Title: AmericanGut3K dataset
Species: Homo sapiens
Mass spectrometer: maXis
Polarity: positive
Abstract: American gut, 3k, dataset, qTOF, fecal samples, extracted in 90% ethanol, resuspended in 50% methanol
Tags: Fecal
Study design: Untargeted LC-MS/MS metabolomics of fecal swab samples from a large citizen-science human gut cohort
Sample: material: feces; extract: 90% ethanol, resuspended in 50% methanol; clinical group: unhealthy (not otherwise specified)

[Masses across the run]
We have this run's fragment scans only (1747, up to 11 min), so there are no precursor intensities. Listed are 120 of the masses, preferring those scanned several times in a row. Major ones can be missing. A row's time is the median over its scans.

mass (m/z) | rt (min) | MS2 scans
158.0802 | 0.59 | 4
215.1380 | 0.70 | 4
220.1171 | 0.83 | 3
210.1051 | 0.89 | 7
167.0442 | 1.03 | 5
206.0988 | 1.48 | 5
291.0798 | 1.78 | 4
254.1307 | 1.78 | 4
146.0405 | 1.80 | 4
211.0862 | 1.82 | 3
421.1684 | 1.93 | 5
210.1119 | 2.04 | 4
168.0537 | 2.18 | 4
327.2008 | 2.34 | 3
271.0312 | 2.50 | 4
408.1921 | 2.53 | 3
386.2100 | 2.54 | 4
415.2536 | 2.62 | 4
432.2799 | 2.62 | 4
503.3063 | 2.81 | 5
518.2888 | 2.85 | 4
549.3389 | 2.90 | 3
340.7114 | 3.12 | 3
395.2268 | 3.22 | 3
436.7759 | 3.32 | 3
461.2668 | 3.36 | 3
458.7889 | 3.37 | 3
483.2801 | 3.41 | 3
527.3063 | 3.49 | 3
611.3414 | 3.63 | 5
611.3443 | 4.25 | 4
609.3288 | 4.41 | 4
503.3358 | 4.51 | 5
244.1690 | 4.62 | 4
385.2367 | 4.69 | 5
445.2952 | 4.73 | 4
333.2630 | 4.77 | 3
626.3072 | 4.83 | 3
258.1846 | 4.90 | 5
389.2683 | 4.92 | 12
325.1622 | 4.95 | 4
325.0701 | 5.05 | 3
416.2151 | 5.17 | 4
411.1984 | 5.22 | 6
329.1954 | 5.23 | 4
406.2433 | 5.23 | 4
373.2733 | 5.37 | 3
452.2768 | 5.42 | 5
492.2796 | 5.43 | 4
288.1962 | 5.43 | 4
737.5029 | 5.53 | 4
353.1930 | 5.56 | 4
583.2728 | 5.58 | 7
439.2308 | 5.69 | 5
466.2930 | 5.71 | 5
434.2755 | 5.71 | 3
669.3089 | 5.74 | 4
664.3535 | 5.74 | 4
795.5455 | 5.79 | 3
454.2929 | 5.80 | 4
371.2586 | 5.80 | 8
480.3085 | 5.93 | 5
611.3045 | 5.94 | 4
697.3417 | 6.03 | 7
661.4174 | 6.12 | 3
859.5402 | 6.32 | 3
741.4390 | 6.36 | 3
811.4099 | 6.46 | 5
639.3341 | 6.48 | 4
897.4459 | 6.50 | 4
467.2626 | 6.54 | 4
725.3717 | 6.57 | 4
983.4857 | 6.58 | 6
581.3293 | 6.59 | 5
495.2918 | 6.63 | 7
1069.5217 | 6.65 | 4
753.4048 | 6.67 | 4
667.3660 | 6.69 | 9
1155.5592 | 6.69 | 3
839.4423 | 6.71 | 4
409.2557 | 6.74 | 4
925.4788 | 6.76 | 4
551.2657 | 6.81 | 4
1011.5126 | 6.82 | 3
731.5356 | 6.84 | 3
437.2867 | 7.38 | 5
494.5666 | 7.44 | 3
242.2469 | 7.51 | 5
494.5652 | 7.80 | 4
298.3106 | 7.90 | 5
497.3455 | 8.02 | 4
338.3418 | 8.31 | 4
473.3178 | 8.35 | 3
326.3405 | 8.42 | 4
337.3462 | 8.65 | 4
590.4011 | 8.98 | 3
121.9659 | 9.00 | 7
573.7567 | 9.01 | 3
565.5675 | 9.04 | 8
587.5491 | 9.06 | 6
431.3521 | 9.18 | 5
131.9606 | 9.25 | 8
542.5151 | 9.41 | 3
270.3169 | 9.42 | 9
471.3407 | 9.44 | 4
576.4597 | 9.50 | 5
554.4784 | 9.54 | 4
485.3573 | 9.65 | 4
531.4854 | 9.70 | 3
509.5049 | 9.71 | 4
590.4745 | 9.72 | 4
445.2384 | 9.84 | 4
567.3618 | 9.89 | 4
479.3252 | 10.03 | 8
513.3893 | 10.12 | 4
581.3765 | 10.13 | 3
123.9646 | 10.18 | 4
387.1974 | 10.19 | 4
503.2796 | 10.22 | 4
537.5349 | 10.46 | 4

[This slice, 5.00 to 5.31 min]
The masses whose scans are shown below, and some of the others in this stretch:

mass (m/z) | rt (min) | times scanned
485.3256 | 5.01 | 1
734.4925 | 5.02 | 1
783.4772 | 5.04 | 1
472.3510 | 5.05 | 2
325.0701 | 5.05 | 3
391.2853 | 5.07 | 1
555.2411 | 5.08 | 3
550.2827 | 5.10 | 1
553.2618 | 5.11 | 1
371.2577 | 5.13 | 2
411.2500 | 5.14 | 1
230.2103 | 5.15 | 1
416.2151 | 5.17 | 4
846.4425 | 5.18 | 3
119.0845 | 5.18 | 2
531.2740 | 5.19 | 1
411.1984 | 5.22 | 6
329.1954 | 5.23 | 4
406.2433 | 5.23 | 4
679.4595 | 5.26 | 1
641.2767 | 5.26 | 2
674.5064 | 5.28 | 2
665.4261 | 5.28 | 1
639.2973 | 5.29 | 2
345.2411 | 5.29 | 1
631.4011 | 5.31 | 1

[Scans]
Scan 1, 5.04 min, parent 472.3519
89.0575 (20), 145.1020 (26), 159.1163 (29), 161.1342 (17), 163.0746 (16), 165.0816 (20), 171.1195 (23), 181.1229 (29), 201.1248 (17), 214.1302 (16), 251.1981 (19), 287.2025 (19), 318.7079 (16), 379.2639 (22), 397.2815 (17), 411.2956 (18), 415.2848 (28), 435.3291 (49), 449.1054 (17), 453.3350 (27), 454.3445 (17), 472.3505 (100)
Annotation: Low-mass fragments fit 159.1163 C12H15+. No formula scored well. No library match.

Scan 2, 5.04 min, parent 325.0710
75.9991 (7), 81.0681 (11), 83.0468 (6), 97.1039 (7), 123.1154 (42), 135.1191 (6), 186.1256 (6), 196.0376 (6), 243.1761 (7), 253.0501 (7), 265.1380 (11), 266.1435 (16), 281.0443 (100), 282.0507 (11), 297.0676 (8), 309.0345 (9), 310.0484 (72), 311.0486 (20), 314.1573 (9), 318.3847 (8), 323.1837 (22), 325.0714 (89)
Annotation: Tentatively Sterigmatocystin, COc1cc2c(c3oc4cccc(O)c4c(=O)c13)C1C=COC1O2 (C18H12O6, [M+H]+).
Peak assignments:
  253.0501 C15H9O4+ (C3H4O2 lost)
  281.0443 C16H9O5+ (C2H4O lost)
  282.0507 C16H10O5+•
  310.0484 C17H10O6+•
  325.0714 C18H13O6+ (precursor)
Ranked candidates for C18H12O6 [M+H]+:
  Sterigmatocystin, COc1cc2c(c3oc4cccc(O)c4c(=O)c13)C1C=COC1O2: 0.57
  4-(furan-3-yl)-3,8-dihydroxy-1-methoxyxanthen-9-one, COc1cc(O)c(-c2ccoc2)c2oc3cccc(O)c3c(=O)c12: 0.05
  something else: 0.38

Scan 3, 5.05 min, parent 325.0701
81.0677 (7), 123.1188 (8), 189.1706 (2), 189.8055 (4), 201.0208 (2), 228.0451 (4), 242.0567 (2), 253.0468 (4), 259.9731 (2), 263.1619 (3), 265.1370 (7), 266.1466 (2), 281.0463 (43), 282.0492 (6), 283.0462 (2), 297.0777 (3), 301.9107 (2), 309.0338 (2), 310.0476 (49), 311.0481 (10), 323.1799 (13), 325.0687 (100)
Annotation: The ion is C18H13O6+. This scan alone may not settle the call.

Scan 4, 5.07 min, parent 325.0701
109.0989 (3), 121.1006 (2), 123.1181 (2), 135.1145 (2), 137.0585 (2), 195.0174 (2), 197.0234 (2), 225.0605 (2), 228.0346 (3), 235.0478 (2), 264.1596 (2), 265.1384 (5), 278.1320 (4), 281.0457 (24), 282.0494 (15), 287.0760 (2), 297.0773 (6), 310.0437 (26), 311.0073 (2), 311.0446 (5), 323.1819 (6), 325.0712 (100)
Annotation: The ion is C18H13O6+. This scan alone may not settle the call.

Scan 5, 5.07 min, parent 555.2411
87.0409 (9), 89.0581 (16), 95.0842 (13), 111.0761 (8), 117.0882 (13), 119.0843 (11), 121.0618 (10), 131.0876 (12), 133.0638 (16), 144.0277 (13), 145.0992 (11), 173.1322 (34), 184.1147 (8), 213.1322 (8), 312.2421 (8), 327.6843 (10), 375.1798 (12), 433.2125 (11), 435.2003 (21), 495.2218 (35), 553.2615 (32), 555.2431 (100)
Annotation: Best ion formula, uncertain: C25H40NaO12+.

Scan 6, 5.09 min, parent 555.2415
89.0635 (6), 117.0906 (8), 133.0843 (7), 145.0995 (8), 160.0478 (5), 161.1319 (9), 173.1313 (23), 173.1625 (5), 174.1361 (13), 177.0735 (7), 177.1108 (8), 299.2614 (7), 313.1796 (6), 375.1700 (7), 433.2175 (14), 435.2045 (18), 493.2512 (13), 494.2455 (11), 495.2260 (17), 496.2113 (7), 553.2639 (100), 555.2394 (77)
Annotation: Best ion formula, uncertain: C25H40NaO12+. This scan alone may not settle the call.

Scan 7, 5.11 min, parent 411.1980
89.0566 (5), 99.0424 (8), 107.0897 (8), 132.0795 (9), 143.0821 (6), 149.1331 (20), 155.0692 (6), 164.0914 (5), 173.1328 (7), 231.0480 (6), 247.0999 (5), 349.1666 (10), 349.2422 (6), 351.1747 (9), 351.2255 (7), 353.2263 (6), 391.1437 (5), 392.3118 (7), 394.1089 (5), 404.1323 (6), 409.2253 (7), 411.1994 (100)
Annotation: Best ion formula, uncertain: C19H32NaO8+. This scan alone may not settle the call.

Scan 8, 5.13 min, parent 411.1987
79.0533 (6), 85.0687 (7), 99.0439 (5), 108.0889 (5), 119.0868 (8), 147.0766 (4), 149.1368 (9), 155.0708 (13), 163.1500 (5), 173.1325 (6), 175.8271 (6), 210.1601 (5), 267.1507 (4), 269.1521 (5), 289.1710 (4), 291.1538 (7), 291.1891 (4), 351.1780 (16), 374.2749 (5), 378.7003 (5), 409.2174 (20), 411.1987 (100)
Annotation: Best ion formula, uncertain: C19H32NaO8+.

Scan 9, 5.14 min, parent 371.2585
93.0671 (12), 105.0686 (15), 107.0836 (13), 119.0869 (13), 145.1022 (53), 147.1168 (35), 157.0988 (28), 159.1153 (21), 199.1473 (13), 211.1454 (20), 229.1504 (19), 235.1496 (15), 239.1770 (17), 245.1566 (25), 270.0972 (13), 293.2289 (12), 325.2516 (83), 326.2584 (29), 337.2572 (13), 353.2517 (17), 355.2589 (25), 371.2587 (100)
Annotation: The ion is C24H35O3+. This scan alone may not settle the call.

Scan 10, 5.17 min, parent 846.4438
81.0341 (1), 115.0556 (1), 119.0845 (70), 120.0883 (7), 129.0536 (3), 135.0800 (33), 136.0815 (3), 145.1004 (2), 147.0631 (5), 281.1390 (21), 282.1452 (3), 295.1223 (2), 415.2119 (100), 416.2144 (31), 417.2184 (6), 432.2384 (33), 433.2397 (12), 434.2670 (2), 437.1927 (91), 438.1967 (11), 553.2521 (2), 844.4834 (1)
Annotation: Best ion formula, uncertain: C48H64NO12+. Another ion of the same compound would help confirm this.
Peak assignments:
  119.0845 C9H11+
  135.0800 C9H11O+
  281.1390 C15H21O5+
  415.2119 C24H31O6+
  432.2384 C24H34NO6+
  437.1927 C26H29O6+

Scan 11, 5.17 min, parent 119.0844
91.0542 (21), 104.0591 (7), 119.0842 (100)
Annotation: Best ion formula, uncertain: C9H11+.
Peak assignments:
  91.0542 C7H7+ (C2H4 lost)
  119.0842 C9H11+ (precursor)

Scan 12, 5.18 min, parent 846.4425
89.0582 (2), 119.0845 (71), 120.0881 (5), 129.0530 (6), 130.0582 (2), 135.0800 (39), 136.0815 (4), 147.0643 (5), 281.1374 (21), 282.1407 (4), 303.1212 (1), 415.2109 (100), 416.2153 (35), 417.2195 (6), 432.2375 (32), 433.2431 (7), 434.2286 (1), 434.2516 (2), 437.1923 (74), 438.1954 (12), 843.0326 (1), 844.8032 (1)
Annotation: Best ion formula, uncertain: C48H64NO12+. Another ion of the same compound would help confirm this.
Peak assignments:
  119.0845 C9H11+
  135.0800 C9H11O+
  147.0643 C6H11O4+
  281.1374 C15H21O5+
  415.2109 C24H31O6+
  432.2375 C24H34NO6+
  437.1923 C26H29O6+

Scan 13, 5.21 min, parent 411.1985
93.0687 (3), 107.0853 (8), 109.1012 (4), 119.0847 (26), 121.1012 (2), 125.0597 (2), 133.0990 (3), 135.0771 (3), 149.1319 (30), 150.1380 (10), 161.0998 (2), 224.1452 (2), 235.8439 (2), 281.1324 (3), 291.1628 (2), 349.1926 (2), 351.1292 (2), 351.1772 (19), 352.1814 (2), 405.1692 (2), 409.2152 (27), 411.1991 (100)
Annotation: Likely formula C19H32O8 ([M+Na]+, ion C19H32NaO8+).
Peak assignments:
  93.0687 C7H9+
  107.0853 C8H11+
  109.1012 C8H13+
  119.0847 C9H11+
  121.1012 C9H13+
  125.0597 C7H9O2+
  135.0771 C7H12NaO+
  149.1319 C11H17+
  351.1772 C17H28NaO6+ (C2H4O2 lost)
  411.1991 C19H32NaO8+ (precursor)

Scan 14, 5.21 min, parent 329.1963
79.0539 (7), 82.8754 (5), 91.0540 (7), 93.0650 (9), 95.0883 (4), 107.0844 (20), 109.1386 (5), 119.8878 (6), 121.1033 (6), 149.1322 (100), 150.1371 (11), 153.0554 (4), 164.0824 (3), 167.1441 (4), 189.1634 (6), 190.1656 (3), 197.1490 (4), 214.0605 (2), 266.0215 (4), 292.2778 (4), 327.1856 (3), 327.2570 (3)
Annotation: Likely formula C17H28O6 ([M+H]+, ion C17H29O6+). This scan alone may not settle the call.
Peak assignments:
  79.0539 C6H7+
  91.0540 C7H7+
  107.0844 C8H11+
  149.1322 C11H17+ (C6H12O6 lost)
  189.1634 C14H21+ (C3H8O6 lost)

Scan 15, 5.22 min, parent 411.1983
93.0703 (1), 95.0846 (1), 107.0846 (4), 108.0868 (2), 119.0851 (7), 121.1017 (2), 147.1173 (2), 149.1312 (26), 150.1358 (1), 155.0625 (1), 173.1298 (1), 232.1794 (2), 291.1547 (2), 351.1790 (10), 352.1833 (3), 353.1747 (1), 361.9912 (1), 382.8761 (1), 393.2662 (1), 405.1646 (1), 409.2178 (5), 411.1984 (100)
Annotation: Likely formula C19H32O8 ([M+Na]+, ion C19H32NaO8+). Class: Carboxylic acids and derivatives.
Peak assignments:
  93.0703 C7H9+
  95.0846 C7H11+
  107.0846 C8H11+
  119.0851 C9H11+
  121.1017 C9H13+
  147.1173 C11H15+
  149.1312 C11H17+
  291.1547 C15H24NaO4+ (C4H8O4 lost)
  411.1984 C19H32NaO8+ (precursor)

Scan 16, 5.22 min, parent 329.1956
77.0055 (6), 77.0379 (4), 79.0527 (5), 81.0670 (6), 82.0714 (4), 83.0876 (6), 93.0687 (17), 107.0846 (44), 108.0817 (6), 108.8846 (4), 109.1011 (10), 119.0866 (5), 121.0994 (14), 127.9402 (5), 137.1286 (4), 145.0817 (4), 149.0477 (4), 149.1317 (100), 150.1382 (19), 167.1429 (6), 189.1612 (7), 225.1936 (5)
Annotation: Likely formula C17H28O6 ([M+H]+, ion C17H29O6+). This scan alone may not settle the call.
Peak assignments:
  93.0687 C7H9+
  107.0846 C8H11+
  109.1011 C8H13+
  149.1317 C11H17+ (C6H12O6 lost)
  167.1429 C11H19O+ (C6H10O5 lost)

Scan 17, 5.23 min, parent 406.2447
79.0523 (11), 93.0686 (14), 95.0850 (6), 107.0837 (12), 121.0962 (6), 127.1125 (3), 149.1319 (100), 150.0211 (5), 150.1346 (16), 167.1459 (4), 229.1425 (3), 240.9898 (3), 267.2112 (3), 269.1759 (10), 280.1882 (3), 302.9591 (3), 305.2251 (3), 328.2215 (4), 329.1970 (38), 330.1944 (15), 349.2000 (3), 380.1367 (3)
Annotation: Elutes with scan 13, and the two masses fit one molecule, C19H32O8, as [M+Na]+ there and [M+NH4]+ here. The ion is then C19H36NO8+.
Peak assignments:
  95.0850 C7H11+
  149.1319 C11H17+
  269.1759 C15H25O4+ (C4H11NO4 lost)
  329.1970 C17H29O6+ (C2H7NO2 lost)

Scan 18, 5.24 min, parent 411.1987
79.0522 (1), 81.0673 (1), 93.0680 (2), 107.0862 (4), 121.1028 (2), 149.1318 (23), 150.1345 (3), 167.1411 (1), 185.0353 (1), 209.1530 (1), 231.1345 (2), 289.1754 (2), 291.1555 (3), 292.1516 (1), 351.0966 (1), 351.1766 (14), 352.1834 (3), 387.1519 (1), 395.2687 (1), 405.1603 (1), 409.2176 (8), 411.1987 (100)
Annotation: Likely formula C19H32O8 ([M+Na]+, ion C19H32NaO8+). Class: Carboxylic acids and derivatives.
Peak assignments:
  107.0862 C8H11+
  149.1318 C11H17+
  167.1411 C9H20NaO+
  209.1530 C13H21O2+
  231.1345 C13H20NaO2+ (C6H12O6 lost)
  289.1754 C16H26NaO3+ (C3H6O5 lost)
  291.1555 C15H24NaO4+ (C4H8O4 lost)
  351.1766 C17H28NaO6+ (C2H4O2 lost)
  411.1987 C19H32NaO8+ (precursor)

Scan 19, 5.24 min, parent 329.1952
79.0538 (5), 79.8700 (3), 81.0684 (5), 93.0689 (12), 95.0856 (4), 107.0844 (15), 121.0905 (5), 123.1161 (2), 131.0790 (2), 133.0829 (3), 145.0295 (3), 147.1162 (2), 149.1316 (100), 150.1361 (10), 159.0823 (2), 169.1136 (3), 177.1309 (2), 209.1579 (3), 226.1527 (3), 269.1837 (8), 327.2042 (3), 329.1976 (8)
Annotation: Likely formula C17H28O6 ([M+H]+, ion C17H29O6+). This scan alone may not settle the call.
Peak assignments:
  79.0538 C6H7+
  93.0689 C7H9+
  107.0844 C8H11+
  149.1316 C11H17+ (C6H12O6 lost)
  329.1976 C17H29O6+ (precursor)

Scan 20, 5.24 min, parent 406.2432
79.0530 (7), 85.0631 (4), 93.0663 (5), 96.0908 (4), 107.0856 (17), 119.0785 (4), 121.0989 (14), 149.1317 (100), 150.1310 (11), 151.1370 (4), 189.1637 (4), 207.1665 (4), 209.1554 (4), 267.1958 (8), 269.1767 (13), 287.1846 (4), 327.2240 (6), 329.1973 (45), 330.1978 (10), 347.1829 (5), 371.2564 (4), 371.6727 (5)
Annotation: Appears at about the same time as scan 13, and the two masses fit one molecule, C19H32O8, as [M+Na]+ there and [M+NH4]+ here. So this ion is probably C19H36NO8+.
Peak assignments:
  79.0530 C6H7+
  107.0856 C8H11+
  149.1317 C11H17+
  267.1958 C16H27O3+ (C3H9NO5 lost)
  269.1767 C18H23NO+•
  287.1846 C15H27O5+ (C4H9NO3 lost)
  329.1973 C17H29O6+ (C2H7NO2 lost)

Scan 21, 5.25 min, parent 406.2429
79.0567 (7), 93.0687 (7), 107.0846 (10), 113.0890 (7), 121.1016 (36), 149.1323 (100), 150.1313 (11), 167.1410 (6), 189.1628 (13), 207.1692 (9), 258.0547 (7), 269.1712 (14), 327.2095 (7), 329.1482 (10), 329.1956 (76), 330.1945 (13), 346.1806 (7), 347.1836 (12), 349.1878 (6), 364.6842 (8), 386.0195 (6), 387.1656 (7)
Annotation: Elutes with scan 13, and together they fit one molecule, C19H32O8, as [M+Na]+ there and [M+NH4]+ here. The ion is then C19H36NO8+.
Peak assignments:
  93.0687 C7H9+
  107.0846 C8H11+
  121.1016 C9H13+
  149.1323 C11H17+
  189.1628 C14H21+
  329.1956 C17H29O6+ (C2H7NO2 lost)

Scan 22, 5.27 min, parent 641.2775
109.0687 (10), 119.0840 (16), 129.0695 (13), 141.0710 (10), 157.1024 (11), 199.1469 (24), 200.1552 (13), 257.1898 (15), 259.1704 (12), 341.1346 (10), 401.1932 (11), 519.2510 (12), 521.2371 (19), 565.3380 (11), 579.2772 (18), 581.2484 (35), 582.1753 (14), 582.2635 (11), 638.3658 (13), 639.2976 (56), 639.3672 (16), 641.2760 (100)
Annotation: Low-mass fragments fit 129.0695 C10H9+. No formula scored well. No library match.

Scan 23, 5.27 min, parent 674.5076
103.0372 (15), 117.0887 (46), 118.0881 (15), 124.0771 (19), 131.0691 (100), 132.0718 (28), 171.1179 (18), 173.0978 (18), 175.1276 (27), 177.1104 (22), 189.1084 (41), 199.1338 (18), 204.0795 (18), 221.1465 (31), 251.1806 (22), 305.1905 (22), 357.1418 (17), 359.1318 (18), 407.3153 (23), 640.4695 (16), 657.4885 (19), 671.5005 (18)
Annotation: Best ion formula, uncertain: C33H72NO12+. This scan alone may not settle the call.

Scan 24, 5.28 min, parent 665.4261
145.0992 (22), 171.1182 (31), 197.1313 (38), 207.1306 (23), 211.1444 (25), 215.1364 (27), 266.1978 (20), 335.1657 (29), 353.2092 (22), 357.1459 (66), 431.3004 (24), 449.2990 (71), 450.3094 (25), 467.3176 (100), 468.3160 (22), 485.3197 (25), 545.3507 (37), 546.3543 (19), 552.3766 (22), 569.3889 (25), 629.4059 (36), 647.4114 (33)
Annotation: Neutral losses: H2O to 647.4114, 2 H2O to 629.4059. No formula scored well. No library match.

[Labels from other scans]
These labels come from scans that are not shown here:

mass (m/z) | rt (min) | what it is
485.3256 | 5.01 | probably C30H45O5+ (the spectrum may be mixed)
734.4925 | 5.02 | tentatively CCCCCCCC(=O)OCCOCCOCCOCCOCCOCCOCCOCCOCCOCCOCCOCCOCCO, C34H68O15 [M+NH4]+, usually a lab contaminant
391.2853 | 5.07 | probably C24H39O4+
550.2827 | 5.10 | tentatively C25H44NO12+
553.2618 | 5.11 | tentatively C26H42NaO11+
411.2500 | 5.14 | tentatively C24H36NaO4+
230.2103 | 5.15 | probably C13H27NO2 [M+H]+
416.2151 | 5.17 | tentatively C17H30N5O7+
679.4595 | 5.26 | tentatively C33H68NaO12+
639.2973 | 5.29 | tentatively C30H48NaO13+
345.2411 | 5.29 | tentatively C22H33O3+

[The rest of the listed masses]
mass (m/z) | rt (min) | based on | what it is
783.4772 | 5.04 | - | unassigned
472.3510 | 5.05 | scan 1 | unassigned
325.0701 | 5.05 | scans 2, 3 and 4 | tentatively Sterigmatocystin, C18H12O6 [M+H]+
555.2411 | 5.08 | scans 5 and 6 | tentatively C25H40NaO12+
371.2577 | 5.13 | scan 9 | probably C24H35O3+
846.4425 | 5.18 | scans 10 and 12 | tentatively C48H64NO12+
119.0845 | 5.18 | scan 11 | tentatively C9H11+
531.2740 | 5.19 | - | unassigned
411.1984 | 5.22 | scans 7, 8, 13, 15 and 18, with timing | probably [M+Na]+ of the molecule that gives 406.2433 (C19H32O8)
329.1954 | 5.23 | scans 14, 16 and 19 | probably C17H28O6 [M+H]+
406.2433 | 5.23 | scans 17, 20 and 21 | probably C19H32O8 [M+NH4]+
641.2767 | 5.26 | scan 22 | unassigned
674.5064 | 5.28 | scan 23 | tentatively C33H72NO12+
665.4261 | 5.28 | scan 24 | unassigned
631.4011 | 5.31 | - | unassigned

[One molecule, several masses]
- At 5.23 min, 2 masses probably come from one molecule, C19H32O8: 406.2433 [M+NH4]+ and 411.1984 [M+Na]+.